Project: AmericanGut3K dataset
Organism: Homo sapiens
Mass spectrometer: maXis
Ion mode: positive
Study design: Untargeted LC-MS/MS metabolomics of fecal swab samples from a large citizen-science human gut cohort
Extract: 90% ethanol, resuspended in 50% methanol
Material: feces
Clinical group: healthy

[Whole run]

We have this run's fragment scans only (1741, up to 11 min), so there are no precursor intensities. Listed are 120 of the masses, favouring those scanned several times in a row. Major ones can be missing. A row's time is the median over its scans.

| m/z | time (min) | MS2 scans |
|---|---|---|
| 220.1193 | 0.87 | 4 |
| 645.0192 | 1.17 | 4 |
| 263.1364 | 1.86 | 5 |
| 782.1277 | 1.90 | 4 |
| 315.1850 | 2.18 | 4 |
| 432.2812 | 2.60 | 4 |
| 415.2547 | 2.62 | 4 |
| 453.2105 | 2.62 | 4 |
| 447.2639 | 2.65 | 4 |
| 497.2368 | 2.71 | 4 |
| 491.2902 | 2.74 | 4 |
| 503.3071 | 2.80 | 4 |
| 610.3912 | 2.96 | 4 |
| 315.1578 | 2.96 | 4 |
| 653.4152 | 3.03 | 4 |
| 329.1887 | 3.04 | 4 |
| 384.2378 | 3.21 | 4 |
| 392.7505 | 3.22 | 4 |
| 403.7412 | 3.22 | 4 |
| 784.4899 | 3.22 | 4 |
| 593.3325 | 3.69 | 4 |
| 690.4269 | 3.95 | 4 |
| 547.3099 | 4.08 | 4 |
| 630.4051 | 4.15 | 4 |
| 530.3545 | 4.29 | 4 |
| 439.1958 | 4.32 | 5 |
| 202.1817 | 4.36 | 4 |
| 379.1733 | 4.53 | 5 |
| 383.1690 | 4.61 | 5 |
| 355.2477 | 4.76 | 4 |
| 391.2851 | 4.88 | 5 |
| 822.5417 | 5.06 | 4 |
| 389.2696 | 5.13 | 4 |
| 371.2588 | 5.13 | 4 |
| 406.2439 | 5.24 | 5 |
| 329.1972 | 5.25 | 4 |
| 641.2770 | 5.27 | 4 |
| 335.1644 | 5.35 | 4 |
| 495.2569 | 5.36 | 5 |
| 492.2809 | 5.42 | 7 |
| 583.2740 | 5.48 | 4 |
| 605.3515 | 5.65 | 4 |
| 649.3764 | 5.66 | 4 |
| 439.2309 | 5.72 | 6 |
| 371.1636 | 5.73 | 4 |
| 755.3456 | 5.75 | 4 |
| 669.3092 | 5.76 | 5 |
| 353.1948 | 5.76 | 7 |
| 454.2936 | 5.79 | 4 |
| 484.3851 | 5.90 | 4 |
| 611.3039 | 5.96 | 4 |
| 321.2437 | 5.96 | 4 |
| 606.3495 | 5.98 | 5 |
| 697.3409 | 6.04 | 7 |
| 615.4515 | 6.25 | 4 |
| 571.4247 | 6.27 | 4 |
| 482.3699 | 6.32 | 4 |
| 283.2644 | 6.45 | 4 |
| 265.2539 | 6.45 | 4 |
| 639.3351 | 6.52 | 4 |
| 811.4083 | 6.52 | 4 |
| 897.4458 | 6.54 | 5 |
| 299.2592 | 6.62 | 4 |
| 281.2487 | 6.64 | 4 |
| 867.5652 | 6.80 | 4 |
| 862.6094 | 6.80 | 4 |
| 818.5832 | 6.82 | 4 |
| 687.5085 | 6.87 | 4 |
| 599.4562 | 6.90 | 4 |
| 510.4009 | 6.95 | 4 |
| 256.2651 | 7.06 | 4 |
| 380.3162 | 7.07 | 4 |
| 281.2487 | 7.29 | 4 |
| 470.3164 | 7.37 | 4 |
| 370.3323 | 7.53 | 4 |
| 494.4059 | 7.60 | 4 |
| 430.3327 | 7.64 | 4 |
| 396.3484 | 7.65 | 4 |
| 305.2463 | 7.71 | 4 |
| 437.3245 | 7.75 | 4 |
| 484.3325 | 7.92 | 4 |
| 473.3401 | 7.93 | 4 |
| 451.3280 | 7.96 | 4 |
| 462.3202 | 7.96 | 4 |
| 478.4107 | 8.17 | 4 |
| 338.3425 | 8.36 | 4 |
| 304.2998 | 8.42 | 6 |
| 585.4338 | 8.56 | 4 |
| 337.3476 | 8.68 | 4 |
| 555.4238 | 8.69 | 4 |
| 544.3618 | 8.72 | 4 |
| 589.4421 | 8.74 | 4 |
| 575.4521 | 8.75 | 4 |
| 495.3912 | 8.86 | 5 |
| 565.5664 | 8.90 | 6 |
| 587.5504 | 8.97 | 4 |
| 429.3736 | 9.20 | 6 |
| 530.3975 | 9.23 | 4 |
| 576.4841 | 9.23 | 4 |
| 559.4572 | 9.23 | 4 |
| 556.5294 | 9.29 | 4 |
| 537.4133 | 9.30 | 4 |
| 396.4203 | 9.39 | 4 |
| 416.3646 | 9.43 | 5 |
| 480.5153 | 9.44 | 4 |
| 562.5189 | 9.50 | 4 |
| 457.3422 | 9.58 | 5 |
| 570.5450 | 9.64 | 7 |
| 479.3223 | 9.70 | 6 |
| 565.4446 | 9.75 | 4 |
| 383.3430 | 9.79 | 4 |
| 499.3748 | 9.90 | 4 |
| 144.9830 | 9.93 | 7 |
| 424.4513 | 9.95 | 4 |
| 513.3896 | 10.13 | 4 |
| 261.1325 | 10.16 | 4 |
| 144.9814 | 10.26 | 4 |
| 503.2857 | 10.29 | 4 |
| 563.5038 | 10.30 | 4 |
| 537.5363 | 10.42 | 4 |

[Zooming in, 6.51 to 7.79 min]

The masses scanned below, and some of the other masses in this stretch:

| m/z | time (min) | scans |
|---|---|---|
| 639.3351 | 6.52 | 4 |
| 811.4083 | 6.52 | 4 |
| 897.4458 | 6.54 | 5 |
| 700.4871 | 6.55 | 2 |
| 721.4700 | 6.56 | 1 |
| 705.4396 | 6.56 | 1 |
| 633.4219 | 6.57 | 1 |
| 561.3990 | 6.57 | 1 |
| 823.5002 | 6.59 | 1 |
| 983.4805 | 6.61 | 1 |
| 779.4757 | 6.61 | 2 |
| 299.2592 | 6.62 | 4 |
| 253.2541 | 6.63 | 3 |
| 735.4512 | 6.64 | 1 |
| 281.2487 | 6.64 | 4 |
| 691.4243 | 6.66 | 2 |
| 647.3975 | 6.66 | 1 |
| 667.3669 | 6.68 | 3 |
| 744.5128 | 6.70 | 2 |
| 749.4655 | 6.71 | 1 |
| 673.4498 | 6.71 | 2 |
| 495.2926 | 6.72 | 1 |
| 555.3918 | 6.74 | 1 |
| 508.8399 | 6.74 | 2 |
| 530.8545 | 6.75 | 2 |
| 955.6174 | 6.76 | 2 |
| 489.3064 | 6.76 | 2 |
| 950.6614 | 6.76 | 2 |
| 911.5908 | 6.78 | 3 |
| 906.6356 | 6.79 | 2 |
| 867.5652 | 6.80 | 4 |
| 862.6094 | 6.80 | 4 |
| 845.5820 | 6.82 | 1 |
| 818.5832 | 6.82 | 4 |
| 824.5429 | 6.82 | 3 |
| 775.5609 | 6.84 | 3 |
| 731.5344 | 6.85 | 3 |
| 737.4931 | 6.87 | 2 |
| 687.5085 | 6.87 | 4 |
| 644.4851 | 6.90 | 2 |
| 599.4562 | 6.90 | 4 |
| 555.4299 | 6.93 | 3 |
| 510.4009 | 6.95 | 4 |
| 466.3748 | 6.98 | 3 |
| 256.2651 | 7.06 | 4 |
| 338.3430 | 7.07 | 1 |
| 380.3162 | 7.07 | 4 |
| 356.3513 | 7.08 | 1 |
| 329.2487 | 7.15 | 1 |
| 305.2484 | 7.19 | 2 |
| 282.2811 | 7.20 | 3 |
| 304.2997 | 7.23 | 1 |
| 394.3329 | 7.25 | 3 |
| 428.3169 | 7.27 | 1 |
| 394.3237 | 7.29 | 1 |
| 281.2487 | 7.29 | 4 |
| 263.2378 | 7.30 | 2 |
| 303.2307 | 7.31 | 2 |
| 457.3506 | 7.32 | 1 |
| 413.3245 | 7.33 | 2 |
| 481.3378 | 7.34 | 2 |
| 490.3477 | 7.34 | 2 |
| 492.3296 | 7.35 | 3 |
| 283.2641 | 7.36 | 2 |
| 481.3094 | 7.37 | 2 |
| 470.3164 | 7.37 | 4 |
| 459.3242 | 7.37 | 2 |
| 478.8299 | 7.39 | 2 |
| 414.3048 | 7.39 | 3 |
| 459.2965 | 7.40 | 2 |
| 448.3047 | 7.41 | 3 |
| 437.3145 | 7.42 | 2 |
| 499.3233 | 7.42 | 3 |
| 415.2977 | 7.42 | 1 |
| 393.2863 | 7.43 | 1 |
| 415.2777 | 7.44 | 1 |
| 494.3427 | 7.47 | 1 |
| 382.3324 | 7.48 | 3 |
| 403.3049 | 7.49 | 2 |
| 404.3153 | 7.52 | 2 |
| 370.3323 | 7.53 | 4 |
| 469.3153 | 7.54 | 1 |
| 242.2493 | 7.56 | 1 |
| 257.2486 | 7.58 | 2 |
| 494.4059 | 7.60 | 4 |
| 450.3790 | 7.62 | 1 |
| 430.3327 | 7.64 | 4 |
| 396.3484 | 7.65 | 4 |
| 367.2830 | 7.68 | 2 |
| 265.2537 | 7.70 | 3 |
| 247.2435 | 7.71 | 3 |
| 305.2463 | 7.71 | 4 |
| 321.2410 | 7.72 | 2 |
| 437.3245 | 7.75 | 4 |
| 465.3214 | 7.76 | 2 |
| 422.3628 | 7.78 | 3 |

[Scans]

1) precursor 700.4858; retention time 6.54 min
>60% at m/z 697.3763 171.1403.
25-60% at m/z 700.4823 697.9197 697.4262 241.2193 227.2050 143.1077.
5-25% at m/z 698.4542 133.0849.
By mass alone: 143.1077 C8H15O2+. Formula: undetermined. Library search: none.

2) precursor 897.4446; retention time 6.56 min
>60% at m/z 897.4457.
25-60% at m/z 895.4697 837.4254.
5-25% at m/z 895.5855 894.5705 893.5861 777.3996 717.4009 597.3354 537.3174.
Tentative composition C43H70NaO18+. A better scan would help confirm this.

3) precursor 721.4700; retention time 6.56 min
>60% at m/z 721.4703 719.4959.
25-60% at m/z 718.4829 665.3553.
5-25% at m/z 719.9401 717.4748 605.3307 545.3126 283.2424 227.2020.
Formula: undetermined. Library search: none.

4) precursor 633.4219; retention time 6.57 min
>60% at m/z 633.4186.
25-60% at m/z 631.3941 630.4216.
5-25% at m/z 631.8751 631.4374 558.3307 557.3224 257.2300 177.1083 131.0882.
Formula: undetermined. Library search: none.

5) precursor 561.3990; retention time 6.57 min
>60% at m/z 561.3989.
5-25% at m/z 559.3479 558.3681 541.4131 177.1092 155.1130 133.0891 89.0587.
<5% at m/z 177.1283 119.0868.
Tentative composition C28H58NaO9+. A better scan would help confirm this.

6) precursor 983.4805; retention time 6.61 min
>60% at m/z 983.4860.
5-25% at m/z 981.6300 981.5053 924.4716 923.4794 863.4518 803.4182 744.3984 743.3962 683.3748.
Tentative composition C47H76NaO20+. A better scan would help confirm this.

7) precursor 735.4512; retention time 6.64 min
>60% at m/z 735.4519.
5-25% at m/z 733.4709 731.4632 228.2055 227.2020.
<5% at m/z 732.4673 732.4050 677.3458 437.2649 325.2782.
Tentative composition C35H68NaO14+. This ion alone may not settle the call.

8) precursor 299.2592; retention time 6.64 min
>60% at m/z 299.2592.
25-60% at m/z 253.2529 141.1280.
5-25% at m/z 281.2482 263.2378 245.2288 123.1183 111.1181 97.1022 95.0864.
C18H35O3+; most likely C18H34O3 as [M+H]+. No structure assigned. Estimated probability 0.89. Class: Fatty Acyls.
Ranked candidates for C18H34O3 [M+H]+:
10-Oxooctadecanoic acid, CCCCCCCCC(=O)CCCCCCCCC(=O)O (26%)
FA 18:1+1O, CCCCCCCCC1OC1CCCCCCCC(=O)O (5%)
other (69%)
Assigned peaks:
m/z 95.0864 C7H11+
m/z 97.1022 C7H13+
m/z 111.1181 C8H15+
m/z 123.1183 C9H15+
m/z 141.1280 C9H17O+
m/z 245.2288 C18H29+
m/z 263.2378 C18H31O+
m/z 299.2592 C18H35O3+ precursor

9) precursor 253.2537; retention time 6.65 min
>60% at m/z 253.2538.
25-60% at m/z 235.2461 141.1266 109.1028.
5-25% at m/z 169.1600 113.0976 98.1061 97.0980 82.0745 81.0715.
Composition C17H33O+; not identified further. A better scan would help confirm this.

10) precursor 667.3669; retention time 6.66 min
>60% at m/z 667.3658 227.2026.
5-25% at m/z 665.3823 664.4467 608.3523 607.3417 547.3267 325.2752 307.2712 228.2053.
Formula: undetermined. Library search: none.

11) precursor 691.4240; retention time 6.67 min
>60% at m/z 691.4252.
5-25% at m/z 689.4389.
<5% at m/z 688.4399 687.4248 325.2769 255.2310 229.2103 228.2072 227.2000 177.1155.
Tentative composition C33H64NaO13+. This ion alone may not settle the call.

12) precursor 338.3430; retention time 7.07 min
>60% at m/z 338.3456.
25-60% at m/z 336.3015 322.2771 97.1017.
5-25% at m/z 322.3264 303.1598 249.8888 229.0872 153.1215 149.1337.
Composition C22H44NO+; not identified further. A better scan would help confirm this.

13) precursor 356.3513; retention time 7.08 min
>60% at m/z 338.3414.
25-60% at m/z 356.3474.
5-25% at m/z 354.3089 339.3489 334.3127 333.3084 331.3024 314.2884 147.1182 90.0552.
Precursor loses H2O to 338.3414. By mass alone: 147.1182 C11H15+, 90.0552 C3H8NO2+. Formula: undetermined. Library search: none.

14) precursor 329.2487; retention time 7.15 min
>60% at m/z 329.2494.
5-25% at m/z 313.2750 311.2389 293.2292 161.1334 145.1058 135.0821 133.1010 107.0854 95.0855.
Tentative composition C22H33O2+.

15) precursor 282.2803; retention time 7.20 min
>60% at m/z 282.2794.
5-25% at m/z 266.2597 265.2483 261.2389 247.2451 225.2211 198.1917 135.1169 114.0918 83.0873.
Tentative composition C18H36NO+.

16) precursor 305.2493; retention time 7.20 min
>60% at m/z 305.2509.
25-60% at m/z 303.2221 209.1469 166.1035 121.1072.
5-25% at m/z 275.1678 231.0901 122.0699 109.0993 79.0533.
Tentative composition C20H33O2+. A better scan would help confirm this.

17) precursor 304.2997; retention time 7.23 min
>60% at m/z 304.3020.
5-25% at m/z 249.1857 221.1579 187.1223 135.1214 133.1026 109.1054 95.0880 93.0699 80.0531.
Composition C21H38N+; not identified further. A better scan would help confirm this.

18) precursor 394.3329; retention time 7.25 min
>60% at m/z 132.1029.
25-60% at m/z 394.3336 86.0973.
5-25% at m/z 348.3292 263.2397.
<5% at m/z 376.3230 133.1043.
A weak lead: FA 18:2 amide of leucine, C24H43NO3, [M+H]+. Estimated probability 0.65.
Assigned peaks:
m/z 86.0973 C5H12N+
m/z 132.1029 C6H14NO2+
m/z 348.3292 C23H42NO+
m/z 376.3230 C24H42NO2+
m/z 394.3336 C24H44NO3+ precursor

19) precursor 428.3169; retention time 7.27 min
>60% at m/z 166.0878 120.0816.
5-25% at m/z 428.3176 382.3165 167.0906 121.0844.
A weak lead: FA 18:2 amide of phenylalanine, C27H41NO3, [M+H]+. A better scan would help confirm this. Estimated probability 0.69.
Assigned peaks:
m/z 120.0816 C8H10N+
m/z 166.0878 C9H12NO2+
m/z 428.3176 C27H42NO3+ precursor

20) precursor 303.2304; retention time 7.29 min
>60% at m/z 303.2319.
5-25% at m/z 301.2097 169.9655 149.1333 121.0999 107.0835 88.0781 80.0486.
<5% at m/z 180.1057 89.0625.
Tentative composition C18H32NaO2+. A better scan would help confirm this.

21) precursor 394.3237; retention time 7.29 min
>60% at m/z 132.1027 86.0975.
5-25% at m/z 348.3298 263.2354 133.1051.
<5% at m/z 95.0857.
By mass alone: 132.1027 C6H14NO2+, 86.0975 C5H12N+. Possible markers: 86.0975 (leucine or isoleucine immonium). Formula: undetermined. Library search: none.

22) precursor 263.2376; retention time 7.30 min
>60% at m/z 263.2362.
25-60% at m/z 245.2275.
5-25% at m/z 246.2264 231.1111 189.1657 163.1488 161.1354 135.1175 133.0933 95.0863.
Precursor loses H2O to 245.2275. By mass alone: 163.1488 C12H19+, 135.1175 C10H15+, 95.0863 C7H11+. Formula: undetermined. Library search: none.

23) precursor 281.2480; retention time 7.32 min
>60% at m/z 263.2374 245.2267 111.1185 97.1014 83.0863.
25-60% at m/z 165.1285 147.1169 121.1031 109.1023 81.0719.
C18H33O2+; most likely C18H32O2 as [M+H]+. No structure assigned.

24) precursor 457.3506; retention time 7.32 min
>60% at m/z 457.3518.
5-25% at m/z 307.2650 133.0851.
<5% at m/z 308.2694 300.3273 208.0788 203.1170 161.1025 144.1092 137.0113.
Composition C24H50NaO6+; not identified further. This ion alone may not settle the call.

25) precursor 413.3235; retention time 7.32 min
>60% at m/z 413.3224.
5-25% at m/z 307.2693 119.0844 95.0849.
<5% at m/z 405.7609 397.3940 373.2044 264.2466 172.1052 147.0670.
By mass alone: 147.0670 C7H7N4+. Formula: undetermined. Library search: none.

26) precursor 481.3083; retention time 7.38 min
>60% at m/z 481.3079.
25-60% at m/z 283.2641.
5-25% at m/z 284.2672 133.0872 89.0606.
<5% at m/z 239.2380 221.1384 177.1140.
By mass alone: 89.0606 C4H9O2+. Possible markers: 89.0606 (polyethylene glycol unit). Formula: undetermined. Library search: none.

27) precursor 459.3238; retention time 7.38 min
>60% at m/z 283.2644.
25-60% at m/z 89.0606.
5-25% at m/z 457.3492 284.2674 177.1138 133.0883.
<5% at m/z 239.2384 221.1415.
Tentative composition C27H43N2O4+. A better scan would help confirm this. Estimated probability 0.70.
Assigned peaks:
m/z 239.2384 C16H31O+
m/z 283.2644 C18H35O2+

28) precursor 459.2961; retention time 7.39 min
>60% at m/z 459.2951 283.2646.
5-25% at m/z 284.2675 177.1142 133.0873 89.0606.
Precursor loses C6H8O6 to 283.2646. By mass alone: 89.0606 C4H9O2+. Possible markers: 89.0606 (polyethylene glycol unit). Formula: undetermined. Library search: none.

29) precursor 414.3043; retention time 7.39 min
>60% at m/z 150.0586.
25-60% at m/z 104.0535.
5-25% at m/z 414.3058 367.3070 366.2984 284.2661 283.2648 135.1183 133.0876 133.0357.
Likely the lipid FA 18:1 amide of methionine (C23H43NO3S, [M+H]+). Estimated probability 0.74.
Assigned peaks:
m/z 104.0535 C4H10NS+
m/z 135.1183 C10H15+
m/z 150.0586 C5H12NO2S+
m/z 283.2648 C18H35O2+
m/z 414.3058 C23H44NO3S+ precursor

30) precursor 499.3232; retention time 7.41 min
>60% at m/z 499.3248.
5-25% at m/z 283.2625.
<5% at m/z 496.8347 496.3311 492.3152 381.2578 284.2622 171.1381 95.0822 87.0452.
Tentative composition C29H48NaO3S+. This ion alone may not settle the call.

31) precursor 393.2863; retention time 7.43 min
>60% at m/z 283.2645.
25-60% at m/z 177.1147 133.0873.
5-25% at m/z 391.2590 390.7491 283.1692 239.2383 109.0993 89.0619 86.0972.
By mass alone: 86.0972 C5H12N+. Possible markers: 86.0972 (leucine or isoleucine immonium). Formula: undetermined. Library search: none.

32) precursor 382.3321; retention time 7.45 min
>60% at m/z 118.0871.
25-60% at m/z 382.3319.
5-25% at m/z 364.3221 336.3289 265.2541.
A weak lead: FA 18:1 amide of norvaline, C23H43NO3, [M+H]+. Estimated probability 0.59.
Assigned peaks:
m/z 118.0871 C5H12NO2+
m/z 265.2541 C18H33O+
m/z 336.3289 C22H42NO+
m/z 364.3221 C23H42NO2+
m/z 382.3319 C23H44NO3+ precursor

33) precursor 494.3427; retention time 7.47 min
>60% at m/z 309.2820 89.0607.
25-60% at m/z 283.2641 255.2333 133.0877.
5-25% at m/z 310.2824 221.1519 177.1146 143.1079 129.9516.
By mass alone: 143.1079 C8H15O2+, 89.0607 C4H9O2+. Possible markers: 89.0607 (polyethylene glycol unit). Formula: undetermined. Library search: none.

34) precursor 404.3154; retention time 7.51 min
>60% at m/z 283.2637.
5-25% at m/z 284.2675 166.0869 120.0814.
Elutes with scan 32, and together they fit one molecule, C23H43NO3, as [M+H]+ there and [M+Na]+ here. Going by this scan only: Tentatively Phe-C16:0, CCCCCCCCCCCCCCCC(=O)NC(Cc1ccccc1)C(=O)O or a related isomer (C25H41NO3, [M+H]+).

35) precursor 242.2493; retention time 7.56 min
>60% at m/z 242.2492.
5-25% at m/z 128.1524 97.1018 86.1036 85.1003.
Composition C15H32NO+; not identified further. A better scan would help confirm this.

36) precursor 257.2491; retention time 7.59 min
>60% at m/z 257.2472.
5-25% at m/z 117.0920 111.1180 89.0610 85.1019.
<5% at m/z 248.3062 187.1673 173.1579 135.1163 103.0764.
By mass alone: 117.0920 C6H13O2+, 111.1180 C8H15+, 103.0764 C5H11O2+, 85.1019 C6H13+. Formula: undetermined. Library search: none.

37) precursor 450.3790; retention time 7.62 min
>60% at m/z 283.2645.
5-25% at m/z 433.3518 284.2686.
Composition C24H52NO6+; not identified further. Some main peaks are unassigned, so the spectrum may be mixed.

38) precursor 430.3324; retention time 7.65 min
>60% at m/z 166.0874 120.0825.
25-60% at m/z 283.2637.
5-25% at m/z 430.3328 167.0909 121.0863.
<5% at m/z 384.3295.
A weak lead: FA 18:1 amide of phenylalanine, C27H43NO3, [M+H]+.

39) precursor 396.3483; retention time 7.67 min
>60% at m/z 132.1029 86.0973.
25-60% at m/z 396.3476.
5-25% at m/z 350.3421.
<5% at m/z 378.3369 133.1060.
C24H46NO3+; most likely C24H45NO3 as [M+H]+. No structure assigned. Estimated probability 0.99.
Assigned peaks:
m/z 86.0973 C5H12N+
m/z 132.1029 C6H14NO2+
m/z 396.3476 C24H46NO3+ precursor

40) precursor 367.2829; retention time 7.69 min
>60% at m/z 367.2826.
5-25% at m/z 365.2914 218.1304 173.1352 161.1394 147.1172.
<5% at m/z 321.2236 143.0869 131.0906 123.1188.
Tentative composition C20H40NaO4+. A better scan would help confirm this.

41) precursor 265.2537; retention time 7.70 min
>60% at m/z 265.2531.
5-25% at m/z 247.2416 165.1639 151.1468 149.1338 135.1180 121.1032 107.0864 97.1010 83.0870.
Composition C18H33O+; not identified further.

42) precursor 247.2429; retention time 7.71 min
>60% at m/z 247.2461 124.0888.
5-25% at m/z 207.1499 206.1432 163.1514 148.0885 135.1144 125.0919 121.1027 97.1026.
Formula: undetermined. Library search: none.

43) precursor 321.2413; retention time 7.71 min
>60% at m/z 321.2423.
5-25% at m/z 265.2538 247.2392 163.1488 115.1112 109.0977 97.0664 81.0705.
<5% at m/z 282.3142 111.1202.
Tentative composition C18H34NaO3+. This ion alone may not settle the call.

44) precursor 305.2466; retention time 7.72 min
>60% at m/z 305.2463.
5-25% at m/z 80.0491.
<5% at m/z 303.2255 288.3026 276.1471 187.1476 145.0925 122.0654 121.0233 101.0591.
Tentative composition C18H34NaO2+. This ion alone may not settle the call.

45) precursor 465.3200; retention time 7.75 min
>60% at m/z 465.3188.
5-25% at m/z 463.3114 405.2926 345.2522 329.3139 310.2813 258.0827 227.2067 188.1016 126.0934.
Formula: undetermined. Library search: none.

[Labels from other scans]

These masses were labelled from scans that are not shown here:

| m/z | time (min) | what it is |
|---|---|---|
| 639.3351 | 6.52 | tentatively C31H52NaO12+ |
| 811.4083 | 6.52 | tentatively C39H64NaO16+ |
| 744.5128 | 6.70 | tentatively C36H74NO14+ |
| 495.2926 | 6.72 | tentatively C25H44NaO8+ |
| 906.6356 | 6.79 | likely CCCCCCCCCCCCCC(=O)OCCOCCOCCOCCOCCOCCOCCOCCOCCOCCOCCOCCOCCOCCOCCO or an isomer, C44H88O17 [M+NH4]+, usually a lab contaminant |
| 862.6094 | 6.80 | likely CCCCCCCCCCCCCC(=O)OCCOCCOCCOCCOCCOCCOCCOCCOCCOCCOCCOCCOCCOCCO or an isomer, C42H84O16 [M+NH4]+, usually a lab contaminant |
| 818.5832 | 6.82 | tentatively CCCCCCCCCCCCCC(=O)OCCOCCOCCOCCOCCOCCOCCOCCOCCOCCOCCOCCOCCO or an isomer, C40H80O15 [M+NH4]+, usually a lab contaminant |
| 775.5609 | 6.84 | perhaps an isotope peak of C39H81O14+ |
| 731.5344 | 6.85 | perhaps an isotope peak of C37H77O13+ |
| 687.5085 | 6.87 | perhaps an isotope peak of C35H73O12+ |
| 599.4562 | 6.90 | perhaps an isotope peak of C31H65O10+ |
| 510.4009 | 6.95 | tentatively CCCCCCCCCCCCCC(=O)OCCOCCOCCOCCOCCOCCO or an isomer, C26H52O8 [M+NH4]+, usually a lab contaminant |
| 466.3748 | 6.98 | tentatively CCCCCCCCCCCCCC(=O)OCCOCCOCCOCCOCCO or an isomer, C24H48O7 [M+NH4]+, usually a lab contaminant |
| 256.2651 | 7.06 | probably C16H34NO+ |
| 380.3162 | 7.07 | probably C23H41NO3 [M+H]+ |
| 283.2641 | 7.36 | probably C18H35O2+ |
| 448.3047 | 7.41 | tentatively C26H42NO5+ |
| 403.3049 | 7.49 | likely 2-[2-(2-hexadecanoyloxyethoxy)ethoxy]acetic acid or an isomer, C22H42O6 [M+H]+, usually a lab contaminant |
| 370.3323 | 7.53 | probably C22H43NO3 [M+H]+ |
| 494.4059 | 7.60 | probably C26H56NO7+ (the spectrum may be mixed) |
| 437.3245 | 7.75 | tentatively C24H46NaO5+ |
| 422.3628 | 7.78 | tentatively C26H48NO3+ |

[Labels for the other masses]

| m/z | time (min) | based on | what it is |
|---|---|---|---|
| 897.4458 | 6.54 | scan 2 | tentatively C43H70NaO18+ |
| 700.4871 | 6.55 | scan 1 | unknown |
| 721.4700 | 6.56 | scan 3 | unknown |
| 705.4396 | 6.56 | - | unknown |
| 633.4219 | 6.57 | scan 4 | unknown |
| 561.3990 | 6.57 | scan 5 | tentatively C28H58NaO9+ |
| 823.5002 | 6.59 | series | likely an ethoxylated polymer, one of a series 44.026 Da apart in neutral mass |
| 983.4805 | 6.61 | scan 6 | tentatively C47H76NaO20+ |
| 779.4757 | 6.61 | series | likely an ethoxylated polymer, one of a series 44.026 Da apart in neutral mass |
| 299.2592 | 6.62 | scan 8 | probably C18H34O3 [M+H]+ |
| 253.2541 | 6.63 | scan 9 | probably C17H33O+ |
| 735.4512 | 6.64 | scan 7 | tentatively C35H68NaO14+, in a PEG-type series, so probably a contaminant |
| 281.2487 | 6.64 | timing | probably [M+H-H2O]+ of the molecule that gives 299.2592 (C18H34O3) |
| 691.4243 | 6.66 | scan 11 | tentatively C33H64NaO13+, in a PEG-type series, so probably a contaminant |
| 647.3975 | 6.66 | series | likely an ethoxylated polymer, one of a series 44.026 Da apart in neutral mass |
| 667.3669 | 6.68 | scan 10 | unknown |
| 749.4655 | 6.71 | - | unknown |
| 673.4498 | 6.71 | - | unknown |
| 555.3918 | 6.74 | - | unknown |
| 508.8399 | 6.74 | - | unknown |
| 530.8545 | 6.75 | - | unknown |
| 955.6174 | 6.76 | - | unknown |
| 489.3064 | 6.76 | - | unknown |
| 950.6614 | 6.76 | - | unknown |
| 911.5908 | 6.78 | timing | probably [M+Na]+ of the molecule that gives 906.6356 (C44H88O17), usually a lab contaminant |
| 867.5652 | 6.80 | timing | probably [M+Na]+ of the molecule that gives 862.6094 (C42H84O16), usually a lab contaminant |
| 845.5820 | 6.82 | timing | probably [M+H]+ of the molecule that gives 862.6094 (C42H84O16), usually a lab contaminant |
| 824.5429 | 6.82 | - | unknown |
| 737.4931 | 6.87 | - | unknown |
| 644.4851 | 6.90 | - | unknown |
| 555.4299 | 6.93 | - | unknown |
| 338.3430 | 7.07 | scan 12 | probably C22H44NO+ |
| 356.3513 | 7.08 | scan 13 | unknown |
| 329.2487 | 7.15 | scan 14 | tentatively C22H33O2+ |
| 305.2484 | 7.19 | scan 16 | tentatively C20H33O2+ |
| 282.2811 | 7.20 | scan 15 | tentatively C18H36NO+ |
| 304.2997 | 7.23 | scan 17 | probably C21H38N+ |
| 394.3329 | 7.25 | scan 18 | tentatively FA 18:2 amide of leucine, C24H43NO3 [M+H]+ |
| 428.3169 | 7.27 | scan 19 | tentatively FA 18:2 amide of phenylalanine, C27H41NO3 [M+H]+ |
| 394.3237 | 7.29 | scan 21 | unknown |
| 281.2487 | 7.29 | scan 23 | probably C18H32O2 [M+H]+ |
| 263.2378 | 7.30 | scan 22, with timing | probably [M+H-H2O]+ of the molecule that gives 281.2487 (C18H32O2) |
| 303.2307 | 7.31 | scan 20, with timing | probably [M+Na]+ of the molecule that gives 281.2487 (C18H32O2) |
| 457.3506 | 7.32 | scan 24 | probably C24H50NaO6+ |
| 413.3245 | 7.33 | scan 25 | unknown |
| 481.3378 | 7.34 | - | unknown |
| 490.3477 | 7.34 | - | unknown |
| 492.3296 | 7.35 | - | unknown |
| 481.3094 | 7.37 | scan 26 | unknown |
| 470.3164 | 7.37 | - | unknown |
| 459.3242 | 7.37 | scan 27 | tentatively C27H43N2O4+ |
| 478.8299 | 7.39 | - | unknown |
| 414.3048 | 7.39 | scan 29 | likely FA 18:1 amide of methionine, C23H43NO3S [M+H]+ |
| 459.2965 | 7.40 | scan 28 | unknown |
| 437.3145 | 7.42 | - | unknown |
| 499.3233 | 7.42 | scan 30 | tentatively C29H48NaO3S+ |
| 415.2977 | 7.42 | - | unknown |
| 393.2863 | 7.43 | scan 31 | unknown |
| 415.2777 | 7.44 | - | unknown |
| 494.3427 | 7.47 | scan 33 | unknown |
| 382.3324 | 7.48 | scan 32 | tentatively FA 18:1 amide of norvaline, C23H43NO3 [M+H]+ |
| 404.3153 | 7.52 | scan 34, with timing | tentatively Phe-C16:0 or an isomer, C25H41NO3 [M+H]+, though it may just be [M+Na]+ of the molecule that gives 382.3324 (tentatively FA 18:1 amide of norvaline) |
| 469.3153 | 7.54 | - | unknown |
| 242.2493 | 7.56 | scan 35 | probably C15H32NO+ |
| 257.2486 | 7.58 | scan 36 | unknown |
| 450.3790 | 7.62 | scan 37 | probably C24H52NO6+ (the spectrum may be mixed) |
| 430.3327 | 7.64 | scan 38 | tentatively FA 18:1 amide of phenylalanine, C27H43NO3 [M+H]+ |
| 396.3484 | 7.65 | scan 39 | probably C24H45NO3 [M+H]+ |
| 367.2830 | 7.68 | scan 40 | tentatively C20H40NaO4+ |
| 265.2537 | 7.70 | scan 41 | probably C18H33O+ |
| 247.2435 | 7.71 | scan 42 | unknown |
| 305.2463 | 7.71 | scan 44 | tentatively C18H34NaO2+ |
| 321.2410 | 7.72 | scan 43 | tentatively C18H34NaO3+ |
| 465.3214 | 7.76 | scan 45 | unknown |

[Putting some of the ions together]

- At 6.62 min, 2 masses probably come from one molecule, C18H34O3: 299.2592 [M+H]+ and 281.2487 [M+H-H2O]+.
- At 6.79 min, 2 masses probably come from one molecule, likely CCCCCCCCCCCCCC(=O)OCCOCCOCCOCCOCCOCCOCCOCCOCCOCCOCCOCCOCCOCCOCCO or an isomer (C44H88O17), usually a lab contaminant: 906.6356 [M+NH4]+ and 911.5908 [M+Na]+.
- At 6.80 min, 3 masses probably come from one molecule, likely CCCCCCCCCCCCCC(=O)OCCOCCOCCOCCOCCOCCOCCOCCOCCOCCOCCOCCOCCOCCO or an isomer (C42H84O16), usually a lab contaminant: 862.6094 [M+NH4]+, 845.5820 [M+H]+ and 867.5652 [M+Na]+.
- At 7.29 min, 3 masses probably come from one molecule, C18H32O2: 281.2487 [M+H]+, 303.2307 [M+Na]+ and 263.2378 [M+H-H2O]+.